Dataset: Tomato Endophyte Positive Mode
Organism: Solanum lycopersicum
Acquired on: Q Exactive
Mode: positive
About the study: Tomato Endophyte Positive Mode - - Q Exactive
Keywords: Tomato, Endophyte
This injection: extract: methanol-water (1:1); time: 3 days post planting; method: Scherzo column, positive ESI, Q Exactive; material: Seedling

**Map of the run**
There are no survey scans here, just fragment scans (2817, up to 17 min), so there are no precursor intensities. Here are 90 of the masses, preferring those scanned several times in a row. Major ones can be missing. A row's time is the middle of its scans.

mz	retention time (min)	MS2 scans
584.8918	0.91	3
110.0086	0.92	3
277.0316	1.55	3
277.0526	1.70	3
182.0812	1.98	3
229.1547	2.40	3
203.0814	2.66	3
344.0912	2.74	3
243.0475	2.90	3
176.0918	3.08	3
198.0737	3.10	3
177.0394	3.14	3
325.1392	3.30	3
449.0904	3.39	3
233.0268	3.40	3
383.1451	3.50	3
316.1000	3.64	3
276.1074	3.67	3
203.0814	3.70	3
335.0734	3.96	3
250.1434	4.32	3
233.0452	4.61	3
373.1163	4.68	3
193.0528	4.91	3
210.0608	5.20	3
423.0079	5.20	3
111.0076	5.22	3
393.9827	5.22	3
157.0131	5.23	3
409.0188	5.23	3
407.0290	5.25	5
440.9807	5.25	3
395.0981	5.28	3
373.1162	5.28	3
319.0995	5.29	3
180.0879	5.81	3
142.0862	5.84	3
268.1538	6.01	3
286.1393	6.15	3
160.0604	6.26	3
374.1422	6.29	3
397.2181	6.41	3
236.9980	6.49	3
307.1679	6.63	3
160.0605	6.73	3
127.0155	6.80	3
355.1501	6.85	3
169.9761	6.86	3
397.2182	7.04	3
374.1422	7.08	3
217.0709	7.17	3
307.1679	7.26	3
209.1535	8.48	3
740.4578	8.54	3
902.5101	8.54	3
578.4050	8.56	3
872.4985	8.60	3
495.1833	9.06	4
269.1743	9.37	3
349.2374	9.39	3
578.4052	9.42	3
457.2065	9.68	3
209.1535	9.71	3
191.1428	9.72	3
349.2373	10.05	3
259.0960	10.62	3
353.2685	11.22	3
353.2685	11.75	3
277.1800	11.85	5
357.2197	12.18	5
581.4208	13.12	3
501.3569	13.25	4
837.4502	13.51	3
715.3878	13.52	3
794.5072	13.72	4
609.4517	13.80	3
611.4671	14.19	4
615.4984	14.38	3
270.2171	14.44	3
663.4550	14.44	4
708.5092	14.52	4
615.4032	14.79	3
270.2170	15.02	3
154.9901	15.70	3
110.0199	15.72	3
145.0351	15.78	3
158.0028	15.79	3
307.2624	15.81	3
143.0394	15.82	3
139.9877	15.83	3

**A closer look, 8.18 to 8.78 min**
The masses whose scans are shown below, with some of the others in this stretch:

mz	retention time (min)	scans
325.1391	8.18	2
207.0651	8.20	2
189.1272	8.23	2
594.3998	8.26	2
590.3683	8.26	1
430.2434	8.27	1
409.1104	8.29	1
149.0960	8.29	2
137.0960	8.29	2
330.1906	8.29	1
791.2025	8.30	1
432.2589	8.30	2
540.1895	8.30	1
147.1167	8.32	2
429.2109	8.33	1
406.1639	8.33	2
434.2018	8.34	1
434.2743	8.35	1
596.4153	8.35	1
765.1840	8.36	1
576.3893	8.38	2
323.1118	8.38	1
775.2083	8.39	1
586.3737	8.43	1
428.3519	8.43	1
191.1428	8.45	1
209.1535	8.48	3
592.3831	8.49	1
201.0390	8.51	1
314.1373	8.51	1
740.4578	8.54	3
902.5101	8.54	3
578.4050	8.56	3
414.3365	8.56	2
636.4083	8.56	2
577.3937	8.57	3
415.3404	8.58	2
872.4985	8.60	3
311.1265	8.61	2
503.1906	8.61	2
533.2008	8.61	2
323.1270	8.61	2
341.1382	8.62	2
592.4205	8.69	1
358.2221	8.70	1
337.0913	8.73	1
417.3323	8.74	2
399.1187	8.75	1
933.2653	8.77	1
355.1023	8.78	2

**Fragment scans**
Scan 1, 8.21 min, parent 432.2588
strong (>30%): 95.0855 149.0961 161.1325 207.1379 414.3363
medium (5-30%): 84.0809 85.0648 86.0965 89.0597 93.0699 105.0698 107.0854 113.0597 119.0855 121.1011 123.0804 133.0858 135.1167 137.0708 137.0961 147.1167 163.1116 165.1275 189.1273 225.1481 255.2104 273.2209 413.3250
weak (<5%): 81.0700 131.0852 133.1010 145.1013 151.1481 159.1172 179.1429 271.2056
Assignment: Likely formula C21H34O8 ([M+NH4]+, ion C21H38NO8+). Confidence 0.85.
Peak formulas, by exact mass: m/z 81.0700 C6H9+; m/z 85.0648 C5H9O+; m/z 89.0597 C4H9O2+; m/z 93.0699 C7H9+; m/z 95.0855 C7H11+; m/z 105.0698 C8H9+; m/z 107.0854 C8H11+; m/z 113.0597 C6H9O2+; m/z 119.0855 C9H11+; m/z 121.1011 C9H13+; m/z 123.0804 C8H11O+; m/z 131.0852 C10H11+; m/z 133.0858 C6H13O3+; m/z 133.1010 C10H13+; m/z 135.1167 C10H15+; m/z 137.0961 C9H13O+; m/z 145.1013 C11H13+; m/z 147.1167 C11H15+; m/z 149.0961 C10H13O+; m/z 151.1481 C11H19+; m/z 159.1172 C12H15+; m/z 161.1325 C12H17+; m/z 163.1116 C11H15O+; m/z 165.1275 C11H17O+; m/z 189.1273 C13H17O+; m/z 207.1379 C13H19O2+; m/z 225.1481 C13H21O3+; m/z 255.2104 C19H27+; m/z 273.2209 C19H29O+

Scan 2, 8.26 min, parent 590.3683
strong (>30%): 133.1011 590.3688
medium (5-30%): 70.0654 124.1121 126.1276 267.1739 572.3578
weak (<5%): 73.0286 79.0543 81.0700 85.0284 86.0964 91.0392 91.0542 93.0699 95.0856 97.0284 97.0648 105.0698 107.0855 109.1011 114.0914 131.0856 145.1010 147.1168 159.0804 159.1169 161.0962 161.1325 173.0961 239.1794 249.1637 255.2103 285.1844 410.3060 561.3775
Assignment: Likely formula C33H51NO8 ([M+H]+, ion C33H52NO8+). Confidence 0.98.
Peak formulas, by exact mass: m/z 70.0654 C4H8N+; m/z 81.0700 C6H9+; m/z 85.0284 C4H5O2+; m/z 86.0964 C5H12N+; m/z 91.0392 C3H7O3+; m/z 91.0542 C7H7+; m/z 93.0699 C7H9+; m/z 97.0284 C5H5O2+; m/z 97.0648 C6H9O+; m/z 105.0698 C8H9+; m/z 107.0855 C8H11+; m/z 109.1011 C8H13+; m/z 114.0914 C6H12NO+; m/z 124.1121 C8H14N+; m/z 126.1276 C8H16N+; m/z 133.1011 C10H13+; m/z 145.1010 C11H13+; m/z 147.1168 C11H15+; m/z 161.0962 C11H13O+; m/z 161.1325 C12H17+; m/z 173.0961 C12H13O+; m/z 239.1794 C18H23+; m/z 249.1637 C19H21+; m/z 255.2103 C19H27+; m/z 267.1739 C19H23O+; m/z 285.1844 C19H25O2+; m/z 410.3060 C27H40NO2+; m/z 572.3578 C33H50NO7+; m/z 590.3688 C33H52NO8+ (precursor)
Structure candidates for C33H51NO8 [M+H]+, most likely first: CC1CCC2(NC1)OC1CC3C4C(=O)C=C5CC(OC6OC(CO)C(O)C(O)C6O)CCC5(C)C4CCC3(C)C1C2C (in silico) (11%); not listed (89%)

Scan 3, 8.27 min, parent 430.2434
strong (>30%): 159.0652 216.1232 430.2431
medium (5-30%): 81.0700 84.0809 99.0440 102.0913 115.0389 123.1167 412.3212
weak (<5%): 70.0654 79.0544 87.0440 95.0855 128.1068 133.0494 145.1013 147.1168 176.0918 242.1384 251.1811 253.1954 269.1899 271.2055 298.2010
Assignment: [M+H]+ of C21H35NO8, probably COC(=O)CCC(=O)OCCN1C(C)(C)CC(OC(=O)CCC(=O)OC)CC1(C)C. Confidence 0.77.
Peak formulas, by exact mass: m/z 81.0700 C6H9+; m/z 84.0809 C5H10N+ tetrahydropyridinium (piperidine type); m/z 99.0440 C5H7O2+; m/z 102.0913 C5H12NO+; m/z 115.0389 C5H7O3+ (piece *C(=O)CCC(=O)OC); m/z 123.1167 C9H15+; m/z 159.0652 C7H11O4+ (piece *CCOC(=O)CCC(=O)OC); m/z 216.1232 C10H18NO4+; m/z 430.2431 C21H36NO8+ (precursor)
Structure candidates for C21H35NO8 [M+H]+, most likely first: COC(=O)CCC(=O)OCCN1C(C)(C)CC(OC(=O)CCC(=O)OC)CC1(C)C (77%); not listed (23%)

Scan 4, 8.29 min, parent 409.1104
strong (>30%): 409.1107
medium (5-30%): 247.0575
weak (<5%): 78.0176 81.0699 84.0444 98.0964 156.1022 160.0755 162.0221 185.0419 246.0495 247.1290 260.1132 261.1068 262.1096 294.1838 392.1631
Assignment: Likely formula C17H22O10 ([M+Na]+, ion C17H22NaO10+). A better scan would help confirm this. Confidence 0.75.
Peak formulas, by exact mass: m/z 81.0699 C6H9+; m/z 185.0419 C6H10NaO5+; m/z 246.0495 C11H11NaO5+•; m/z 247.0575 C11H12NaO5+; m/z 409.1107 C17H22NaO10+ (precursor)
Structure candidates for C17H22O10 [M+Na]+, most likely first: Sinapic acid O-glucoside, COc1cc(C=CC(=O)O)cc(OC)c1OC1OC(CO)C(O)C(O)C1O (19%); not listed (81%)

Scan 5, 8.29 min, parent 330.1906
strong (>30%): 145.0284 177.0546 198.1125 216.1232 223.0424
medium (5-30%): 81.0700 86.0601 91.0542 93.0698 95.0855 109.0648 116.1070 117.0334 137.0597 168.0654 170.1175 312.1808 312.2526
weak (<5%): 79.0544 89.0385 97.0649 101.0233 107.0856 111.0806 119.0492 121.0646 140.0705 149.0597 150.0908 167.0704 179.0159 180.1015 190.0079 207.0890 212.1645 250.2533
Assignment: Likely formula C16H27NO6 ([M+H]+, ion C16H28NO6+). Confidence 0.86.
Peak formulas, by exact mass: m/z 81.0700 C6H9+; m/z 86.0601 C4H8NO+; m/z 91.0542 C7H7+; m/z 93.0698 C7H9+; m/z 95.0855 C7H11+; m/z 101.0233 C4H5O3+; m/z 109.0648 C7H9O+; m/z 111.0806 C7H11O+; m/z 116.1070 C6H14NO+; m/z 117.0334 C8H5O+; m/z 137.0597 C8H9O2+; m/z 145.0284 C9H5O2+; m/z 149.0597 C9H9O2+; m/z 167.0704 C9H11O3+; m/z 168.0654 C8H10NO3+; m/z 170.1175 C9H16NO2+; m/z 177.0546 C10H9O3+; m/z 198.1125 C10H16NO3+; m/z 216.1232 C10H18NO4+; m/z 312.1808 C16H26NO5+
Structure candidates for C16H27NO6 [M+H]+, most likely first: Gabapentin enacarbil, CC(OC(=O)NCC1(CC(=O)O)CCCCC1)OC(=O)C(C)C (48%); CCC(C)C(C(=O)O)N(C(=O)CCC(=O)O)C(=O)C(C)C(C)C (in silico) (4%); CC(=O)CCCC(=O)N(CCCC(=O)O)C(=O)CCCCCO (in silico) (4%); not listed (44%)

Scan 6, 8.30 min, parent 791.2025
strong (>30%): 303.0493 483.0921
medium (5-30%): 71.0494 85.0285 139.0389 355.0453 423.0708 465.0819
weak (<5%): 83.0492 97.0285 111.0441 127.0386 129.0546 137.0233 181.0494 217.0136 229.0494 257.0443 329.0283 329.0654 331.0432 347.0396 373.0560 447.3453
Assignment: Likely formula C36H38O20 ([M+H]+, ion C36H39O20+). Confidence 0.76.
Peak formulas, by exact mass: m/z 71.0494 C4H7O+; m/z 85.0285 C4H5O2+; m/z 139.0389 C7H7O3+; m/z 303.0493 C15H11O7+; m/z 355.0453 C18H11O8+; m/z 423.0708 C22H15O9+; m/z 465.0819 C24H17O10+; m/z 483.0921 C24H19O11+

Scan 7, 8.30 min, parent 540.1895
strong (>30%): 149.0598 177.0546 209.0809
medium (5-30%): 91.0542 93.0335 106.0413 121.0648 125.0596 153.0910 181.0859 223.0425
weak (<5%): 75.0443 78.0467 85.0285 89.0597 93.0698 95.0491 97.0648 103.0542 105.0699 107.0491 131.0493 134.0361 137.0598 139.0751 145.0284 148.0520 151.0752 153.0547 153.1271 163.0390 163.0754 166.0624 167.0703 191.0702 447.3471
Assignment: Low-mass fragments fit 125.0596 C7H9O2+, 121.0648 C8H9O+, 93.0335 C6H5O+, 91.0542 C7H7+. Tentative formulas, best first: C25H34NO10S+, score 0.36; C19H35NNaO15+, score 0.15.

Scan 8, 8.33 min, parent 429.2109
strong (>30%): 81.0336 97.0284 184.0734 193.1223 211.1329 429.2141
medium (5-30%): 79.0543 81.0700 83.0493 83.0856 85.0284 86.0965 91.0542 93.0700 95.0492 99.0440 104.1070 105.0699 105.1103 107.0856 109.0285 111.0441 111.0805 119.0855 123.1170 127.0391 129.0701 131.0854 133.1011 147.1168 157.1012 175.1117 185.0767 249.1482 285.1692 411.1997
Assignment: Formula C21H32O9 ([M+H]+), rings plus double bonds: 6. No structure assigned.
Peak formulas, by exact mass: m/z 79.0543 C6H7+; m/z 81.0336 C5H5O+; m/z 81.0700 C6H9+; m/z 83.0493 C5H7O+; m/z 83.0856 C6H11+; m/z 85.0284 C4H5O2+; m/z 91.0542 C7H7+; m/z 93.0700 C7H9+; m/z 95.0492 C6H7O+; m/z 97.0284 C5H5O2+; m/z 99.0440 C5H7O2+; m/z 105.0699 C8H9+; m/z 107.0856 C8H11+; m/z 109.0285 C6H5O2+; m/z 111.0441 C6H7O2+; m/z 111.0805 C7H11O+; m/z 119.0855 C9H11+; m/z 123.1170 C9H15+; m/z 127.0391 C6H7O3+; m/z 129.0701 C10H9+; m/z 131.0854 C10H11+; m/z 133.1011 C10H13+; m/z 147.1168 C11H15+; m/z 157.1012 C12H13+; m/z 175.1117 C12H15O+; m/z 193.1223 C12H17O2+; m/z 211.1329 C12H19O3+; m/z 249.1482 C15H21O3+; m/z 285.1692 C15H25O5+; m/z 411.1997 C21H31O8+; m/z 429.2141 C21H33O9+ (precursor)

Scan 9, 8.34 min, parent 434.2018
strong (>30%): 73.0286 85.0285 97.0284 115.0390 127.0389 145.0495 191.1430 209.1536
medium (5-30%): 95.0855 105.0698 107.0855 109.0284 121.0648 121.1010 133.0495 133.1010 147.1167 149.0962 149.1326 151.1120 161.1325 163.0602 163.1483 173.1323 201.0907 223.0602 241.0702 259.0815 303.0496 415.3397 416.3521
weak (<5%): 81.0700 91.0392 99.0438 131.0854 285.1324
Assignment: Likely formula C19H28O10 ([M+NH4]+, ion C19H32NO10+). Confidence 0.97.
Peak formulas, by exact mass: m/z 73.0286 C3H5O2+; m/z 81.0700 C6H9+; m/z 85.0285 C4H5O2+; m/z 91.0392 C3H7O3+; m/z 95.0855 C7H11+; m/z 97.0284 C5H5O2+; m/z 99.0438 C5H7O2+; m/z 105.0698 C8H9+; m/z 107.0855 C8H11+; m/z 109.0284 C6H5O2+; m/z 115.0390 C5H7O3+; m/z 121.0648 C8H9O+; m/z 121.1010 C9H13+; m/z 127.0389 C6H7O3+; m/z 131.0854 C10H11+; m/z 133.0495 C5H9O4+; m/z 133.1010 C10H13+; m/z 145.0495 C6H9O4+; m/z 147.1167 C11H15+; m/z 149.0962 C10H13O+; m/z 149.1326 C11H17+; m/z 151.1120 C10H15O+; m/z 161.1325 C12H17+; m/z 163.0602 C6H11O5+; m/z 163.1483 C12H19+; m/z 173.1323 C13H17+; m/z 191.1430 C13H19O+; m/z 201.0907 C13H13O2+; m/z 209.1536 C13H21O2+; m/z 223.0602 C11H11O5+; m/z 241.0702 C11H13O6+; m/z 259.0815 C11H15O7+; m/z 285.1324 C14H21O6+
Structure candidates for C19H28O10 [M+NH4]+, most likely first: Phenylethyl primeveroside, OC1COC(OCC2OC(OCCc3ccccc3)C(O)C(O)C2O)C(O)C1O (14%); not listed (86%)

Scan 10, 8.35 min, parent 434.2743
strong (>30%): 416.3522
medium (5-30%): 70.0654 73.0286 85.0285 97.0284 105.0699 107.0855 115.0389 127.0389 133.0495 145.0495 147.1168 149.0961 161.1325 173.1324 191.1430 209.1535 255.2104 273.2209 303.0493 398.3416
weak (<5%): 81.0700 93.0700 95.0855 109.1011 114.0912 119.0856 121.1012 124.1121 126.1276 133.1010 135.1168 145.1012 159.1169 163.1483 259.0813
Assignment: Low-mass fragments fit 173.1324 C13H17+, 161.1325 C12H17+, 149.0961 C10H13O+, 147.1168 C11H15+, 145.0495 C6H9O4+, 133.0495 C5H9O4+, 127.0389 C6H7O3+, 115.0389 C5H7O3+, 107.0855 C8H11+, 105.0699 C8H9+, 97.0284 C5H5O2+, 85.0285 C4H5O2+, 73.0286 C3H5O2+, 70.0654 C4H8N+.

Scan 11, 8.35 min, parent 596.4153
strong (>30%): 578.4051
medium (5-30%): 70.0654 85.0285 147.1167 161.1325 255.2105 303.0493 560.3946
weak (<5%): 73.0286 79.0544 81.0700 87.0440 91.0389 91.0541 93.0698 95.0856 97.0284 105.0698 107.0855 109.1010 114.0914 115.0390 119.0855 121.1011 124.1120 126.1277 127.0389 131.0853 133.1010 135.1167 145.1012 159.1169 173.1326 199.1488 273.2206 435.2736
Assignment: Likely formula C33H57NO8 ([M+H]+, ion C33H58NO8+). Confidence 0.90. Likely class: Steroids and steroid derivatives.
Peak formulas, by exact mass: m/z 70.0654 C4H8N+; m/z 85.0285 C4H5O2+; m/z 91.0389 C3H7O3+; m/z 97.0284 C5H5O2+; m/z 114.0914 C6H12NO+; m/z 126.1277 C8H16N+; m/z 147.1167 C11H15+; m/z 159.1169 C12H15+; m/z 161.1325 C12H17+; m/z 255.2105 C19H27+; m/z 560.3946 C33H54NO6+; m/z 578.4051 C33H56NO7+
Structure candidates for C33H57NO8 [M+H]+, most likely first: Jurubin, CC(CCC1(O)OC2CC3C4CCC5CC(N)CCC5(C)C4CCC3(C)C2C1C)COC1OC(CO)C(O)C(O)C1O (14%); CC1CCC2(NC1)OC1CC3C4CCC5CC(OC(O)C(O)C(O)C(O)C(O)CO)CCC5(C)C4CCC3(C)C1C2C (in silico) (9%); not listed (77%)

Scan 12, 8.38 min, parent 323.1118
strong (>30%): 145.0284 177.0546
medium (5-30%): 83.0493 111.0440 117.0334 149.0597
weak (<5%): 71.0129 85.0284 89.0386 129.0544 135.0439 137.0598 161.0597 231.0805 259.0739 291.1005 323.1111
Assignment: [M+H-H2O]+ of C16H20O8; a weak lead is COc1cc(C=CC(=O)OC2C(C)OC(O)C(O)C2O)ccc1O or something close to it. Confidence 0.52.
Peak formulas, by exact mass: m/z 83.0493 C5H7O+; m/z 111.0440 C6H7O2+; m/z 117.0334 C8H5O+; m/z 145.0284 C9H5O2+; m/z 149.0597 C9H9O2+; m/z 177.0546 C10H9O3+; m/z 323.1111 C16H19O7+ (precursor)
Structure candidates for C16H20O8 [M+H-H2O]+, most likely first: COc1cc(C=CC(=O)OC2C(C)OC(O)C(O)C2O)ccc1O (40%); COc1cc(C=CC(=O)OC2C(O)C(C)OC(O)C2O)ccc1O (6%); COc1cc(C=CC(=O)OC2C(O)OC(C)C(O)C2O)ccc1O (6%); not listed (48%)

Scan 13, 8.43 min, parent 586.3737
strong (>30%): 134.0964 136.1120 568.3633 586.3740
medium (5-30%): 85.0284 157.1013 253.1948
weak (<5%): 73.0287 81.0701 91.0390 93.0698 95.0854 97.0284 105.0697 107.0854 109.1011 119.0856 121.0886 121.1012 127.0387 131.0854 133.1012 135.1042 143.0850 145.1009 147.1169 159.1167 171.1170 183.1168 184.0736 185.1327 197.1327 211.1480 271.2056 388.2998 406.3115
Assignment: Composition C34H52NO7+; not identified further. Confidence 0.93. Likely class: Steroids and steroid derivatives.
Peak formulas, by exact mass: m/z 85.0284 C4H5O2+; m/z 91.0390 C3H7O3+; m/z 97.0284 C5H5O2+; m/z 109.1011 C8H13+; m/z 121.1012 C9H13+; m/z 133.1012 C10H13+; m/z 134.0964 C9H12N+; m/z 136.1120 C9H14N+; m/z 147.1169 C11H15+; m/z 157.1013 C12H13+; m/z 159.1167 C12H15+; m/z 253.1948 C19H25+; m/z 388.2998 C28H38N+; m/z 406.3115 C28H40NO+; m/z 568.3633 C34H50NO6+; m/z 586.3740 C34H52NO7+ (precursor)

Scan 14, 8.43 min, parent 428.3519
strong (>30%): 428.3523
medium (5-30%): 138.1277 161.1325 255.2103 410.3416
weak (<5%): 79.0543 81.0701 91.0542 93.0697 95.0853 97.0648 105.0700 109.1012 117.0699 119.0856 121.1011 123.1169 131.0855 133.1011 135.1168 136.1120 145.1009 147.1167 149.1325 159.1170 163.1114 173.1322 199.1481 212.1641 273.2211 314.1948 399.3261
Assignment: Likely formula C28H45NO2 ([M+H]+, ion C28H46NO2+). Confidence 0.77.
Peak formulas, by exact mass: m/z 79.0543 C6H7+; m/z 81.0701 C6H9+; m/z 91.0542 C7H7+; m/z 93.0697 C7H9+; m/z 95.0853 C7H11+; m/z 97.0648 C6H9O+; m/z 105.0700 C8H9+; m/z 109.1012 C8H13+; m/z 117.0699 C9H9+; m/z 119.0856 C9H11+; m/z 121.1011 C9H13+; m/z 123.1169 C9H15+; m/z 131.0855 C10H11+; m/z 133.1011 C10H13+; m/z 135.1168 C10H15+; m/z 136.1120 C9H14N+; m/z 138.1277 C9H16N+; m/z 145.1009 C11H13+; m/z 147.1167 C11H15+; m/z 149.1325 C11H17+; m/z 159.1170 C12H15+; m/z 161.1325 C12H17+; m/z 163.1114 C11H15O+; m/z 173.1322 C13H17+; m/z 199.1481 C15H19+; m/z 212.1641 C12H22NO2+; m/z 255.2103 C19H27+; m/z 273.2211 C19H29O+; m/z 399.3261 C27H43O2+; m/z 410.3416 C28H44NO+; m/z 428.3523 C28H46NO2+ (precursor)

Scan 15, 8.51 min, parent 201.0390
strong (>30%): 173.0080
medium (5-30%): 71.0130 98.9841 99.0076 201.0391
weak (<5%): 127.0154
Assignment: Likely formula C8H8O6 ([M+H]+, ion C8H9O6+). Confidence 0.77.
Peak formulas, by exact mass: m/z 71.0130 C3H3O2+; m/z 99.0076 C4H3O3+; m/z 173.0080 C6H5O6+; m/z 201.0391 C8H9O6+ (precursor)

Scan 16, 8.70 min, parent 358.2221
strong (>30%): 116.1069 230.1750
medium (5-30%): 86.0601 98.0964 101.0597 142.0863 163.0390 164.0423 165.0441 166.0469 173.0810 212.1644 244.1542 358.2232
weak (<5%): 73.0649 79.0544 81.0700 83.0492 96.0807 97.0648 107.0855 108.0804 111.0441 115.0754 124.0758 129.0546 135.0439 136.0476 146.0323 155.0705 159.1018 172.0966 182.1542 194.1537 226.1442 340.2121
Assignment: Composition C18H32NO6+; not identified further. Confidence 0.99.
Peak formulas, by exact mass: m/z 86.0601 C4H8NO+; m/z 96.0807 C6H10N+; m/z 98.0964 C6H12N+; m/z 101.0597 C5H9O2+; m/z 111.0441 C6H7O2+; m/z 116.1069 C6H14NO+; m/z 142.0863 C7H12NO2+; m/z 163.0390 C9H7O3+; m/z 173.0810 C8H13O4+; m/z 212.1644 C12H22NO2+; m/z 226.1442 C12H20NO3+; m/z 230.1750 C12H24NO3+; m/z 244.1542 C12H22NO4+; m/z 340.2121 C18H30NO5+; m/z 358.2232 C18H32NO6+ (precursor)

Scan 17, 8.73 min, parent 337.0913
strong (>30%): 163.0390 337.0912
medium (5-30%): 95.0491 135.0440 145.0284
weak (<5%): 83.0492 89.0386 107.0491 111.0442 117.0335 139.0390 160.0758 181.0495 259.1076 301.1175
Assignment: Likely formula C16H16O8 ([M+H]+, ion C16H17O8+). Confidence 0.80. Likely class: Cinnamic acids and derivatives.
Peak formulas, by exact mass: m/z 95.0491 C6H7O+; m/z 117.0335 C8H5O+; m/z 135.0440 C8H7O2+; m/z 145.0284 C9H5O2+; m/z 163.0390 C9H7O3+; m/z 337.0912 C16H17O8+ (precursor)
Structure candidates for C16H16O8 [M+H]+, most likely first: Dactylifric acid, O=C(C=Cc1ccc(O)c(O)c1)OC1C=C(C(=O)O)CC(O)C1O (14%); 3-Caffeoylquinic acid lactone, O=C(C=Cc1ccc(O)c(O)c1)OC1CC2(O)CC(OC2=O)C1O (9%); 4-o-caffeoylshikimic acid, O=C(C=Cc1ccc(O)c(O)c1)OC1C(O)C=C(C(=O)O)CC1O (7%); O=C(C=Cc1ccc(O)c(O)c1)OC12CC(O)C(O)C(C1)OC2=O (5%); not listed (65%)

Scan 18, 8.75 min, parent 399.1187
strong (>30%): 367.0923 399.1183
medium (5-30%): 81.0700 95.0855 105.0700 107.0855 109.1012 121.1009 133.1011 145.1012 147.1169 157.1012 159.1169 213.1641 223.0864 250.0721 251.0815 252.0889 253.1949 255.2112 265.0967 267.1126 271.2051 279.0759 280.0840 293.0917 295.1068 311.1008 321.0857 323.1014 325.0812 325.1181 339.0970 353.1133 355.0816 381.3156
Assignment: Best ion formula, uncertain: C20H19N2O7+. Confidence 0.55.
Peak formulas, by exact mass: m/z 81.0700 C6H9+; m/z 95.0855 C7H11+; m/z 105.0700 C8H9+; m/z 107.0855 C8H11+; m/z 109.1012 C8H13+; m/z 121.1009 C9H13+; m/z 133.1011 C10H13+; m/z 145.1012 C11H13+; m/z 157.1012 C12H13+; m/z 159.1169 C12H15+; m/z 223.0864 C14H11N2O+; m/z 251.0815 C15H11N2O2+; m/z 252.0889 C15H12N2O2+•; m/z 265.0967 C16H13N2O2+; m/z 267.1126 C16H15N2O2+; m/z 279.0759 C16H11N2O3+; m/z 280.0840 C16H12N2O3+•; m/z 293.0917 C17H13N2O3+; m/z 295.1068 C17H15N2O3+; m/z 321.0857 C18H13N2O4+; m/z 323.1014 C18H15N2O4+; m/z 325.0812 C17H13N2O5+; m/z 325.1181 C18H17N2O4+; m/z 339.0970 C18H15N2O5+; m/z 353.1133 C19H17N2O5+; m/z 355.0816 C19H15O7+; m/z 367.0923 C19H15N2O6+; m/z 399.1183 C20H19N2O7+ (precursor)

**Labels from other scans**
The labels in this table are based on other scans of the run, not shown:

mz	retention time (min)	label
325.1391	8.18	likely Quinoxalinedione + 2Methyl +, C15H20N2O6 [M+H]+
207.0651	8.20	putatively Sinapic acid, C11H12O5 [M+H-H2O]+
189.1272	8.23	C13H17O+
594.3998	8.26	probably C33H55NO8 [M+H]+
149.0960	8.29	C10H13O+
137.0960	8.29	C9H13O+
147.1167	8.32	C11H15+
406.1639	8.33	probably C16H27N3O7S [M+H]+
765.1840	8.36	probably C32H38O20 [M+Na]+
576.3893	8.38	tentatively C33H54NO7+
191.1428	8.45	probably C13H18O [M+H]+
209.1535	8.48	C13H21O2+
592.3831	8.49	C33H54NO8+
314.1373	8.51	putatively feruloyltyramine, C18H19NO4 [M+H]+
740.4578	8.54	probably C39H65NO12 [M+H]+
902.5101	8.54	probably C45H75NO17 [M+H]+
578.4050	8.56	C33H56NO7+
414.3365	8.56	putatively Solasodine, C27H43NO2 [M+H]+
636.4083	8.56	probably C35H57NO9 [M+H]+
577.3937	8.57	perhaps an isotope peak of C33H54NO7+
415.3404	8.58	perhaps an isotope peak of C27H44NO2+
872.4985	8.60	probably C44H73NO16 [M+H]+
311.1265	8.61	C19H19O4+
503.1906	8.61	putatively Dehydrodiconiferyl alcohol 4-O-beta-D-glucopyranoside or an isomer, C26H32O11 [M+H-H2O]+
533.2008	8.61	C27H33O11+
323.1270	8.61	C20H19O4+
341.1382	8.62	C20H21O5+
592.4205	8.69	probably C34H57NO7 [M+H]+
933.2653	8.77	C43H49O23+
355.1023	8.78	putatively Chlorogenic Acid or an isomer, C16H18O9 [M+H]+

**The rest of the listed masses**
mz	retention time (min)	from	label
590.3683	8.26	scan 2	probably C33H51NO8 [M+H]+
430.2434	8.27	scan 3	likely COC(=O)CCC(=O)OCCN1C(C)(C)CC(OC(=O)CCC(=O)OC)CC1(C)C, C21H35NO8 [M+H]+, usually a lab contaminant
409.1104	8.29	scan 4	probably C17H22O10 [M+Na]+
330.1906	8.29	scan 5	probably C16H27NO6 [M+H]+
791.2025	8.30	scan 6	probably C36H38O20 [M+H]+
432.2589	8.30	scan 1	probably C21H34O8 [M+NH4]+
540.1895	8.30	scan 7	no label
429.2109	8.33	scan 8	probably C21H32O9 [M+H]+
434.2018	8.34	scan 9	probably C19H28O10 [M+NH4]+
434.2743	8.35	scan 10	no label
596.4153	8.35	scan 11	probably C33H57NO8 [M+H]+
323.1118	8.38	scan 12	tentatively COc1cc(C=CC(=O)OC2C(C)OC(O)C(O)C2O)ccc1O or an isomer, C16H20O8 [M+H-H2O]+
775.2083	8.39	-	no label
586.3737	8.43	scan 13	C34H52NO7+
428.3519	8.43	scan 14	probably C28H45NO2 [M+H]+
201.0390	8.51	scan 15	probably C8H8O6 [M+H]+
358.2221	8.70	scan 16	C18H32NO6+
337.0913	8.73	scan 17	probably C16H16O8 [M+H]+
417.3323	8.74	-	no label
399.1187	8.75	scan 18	tentatively C20H19N2O7+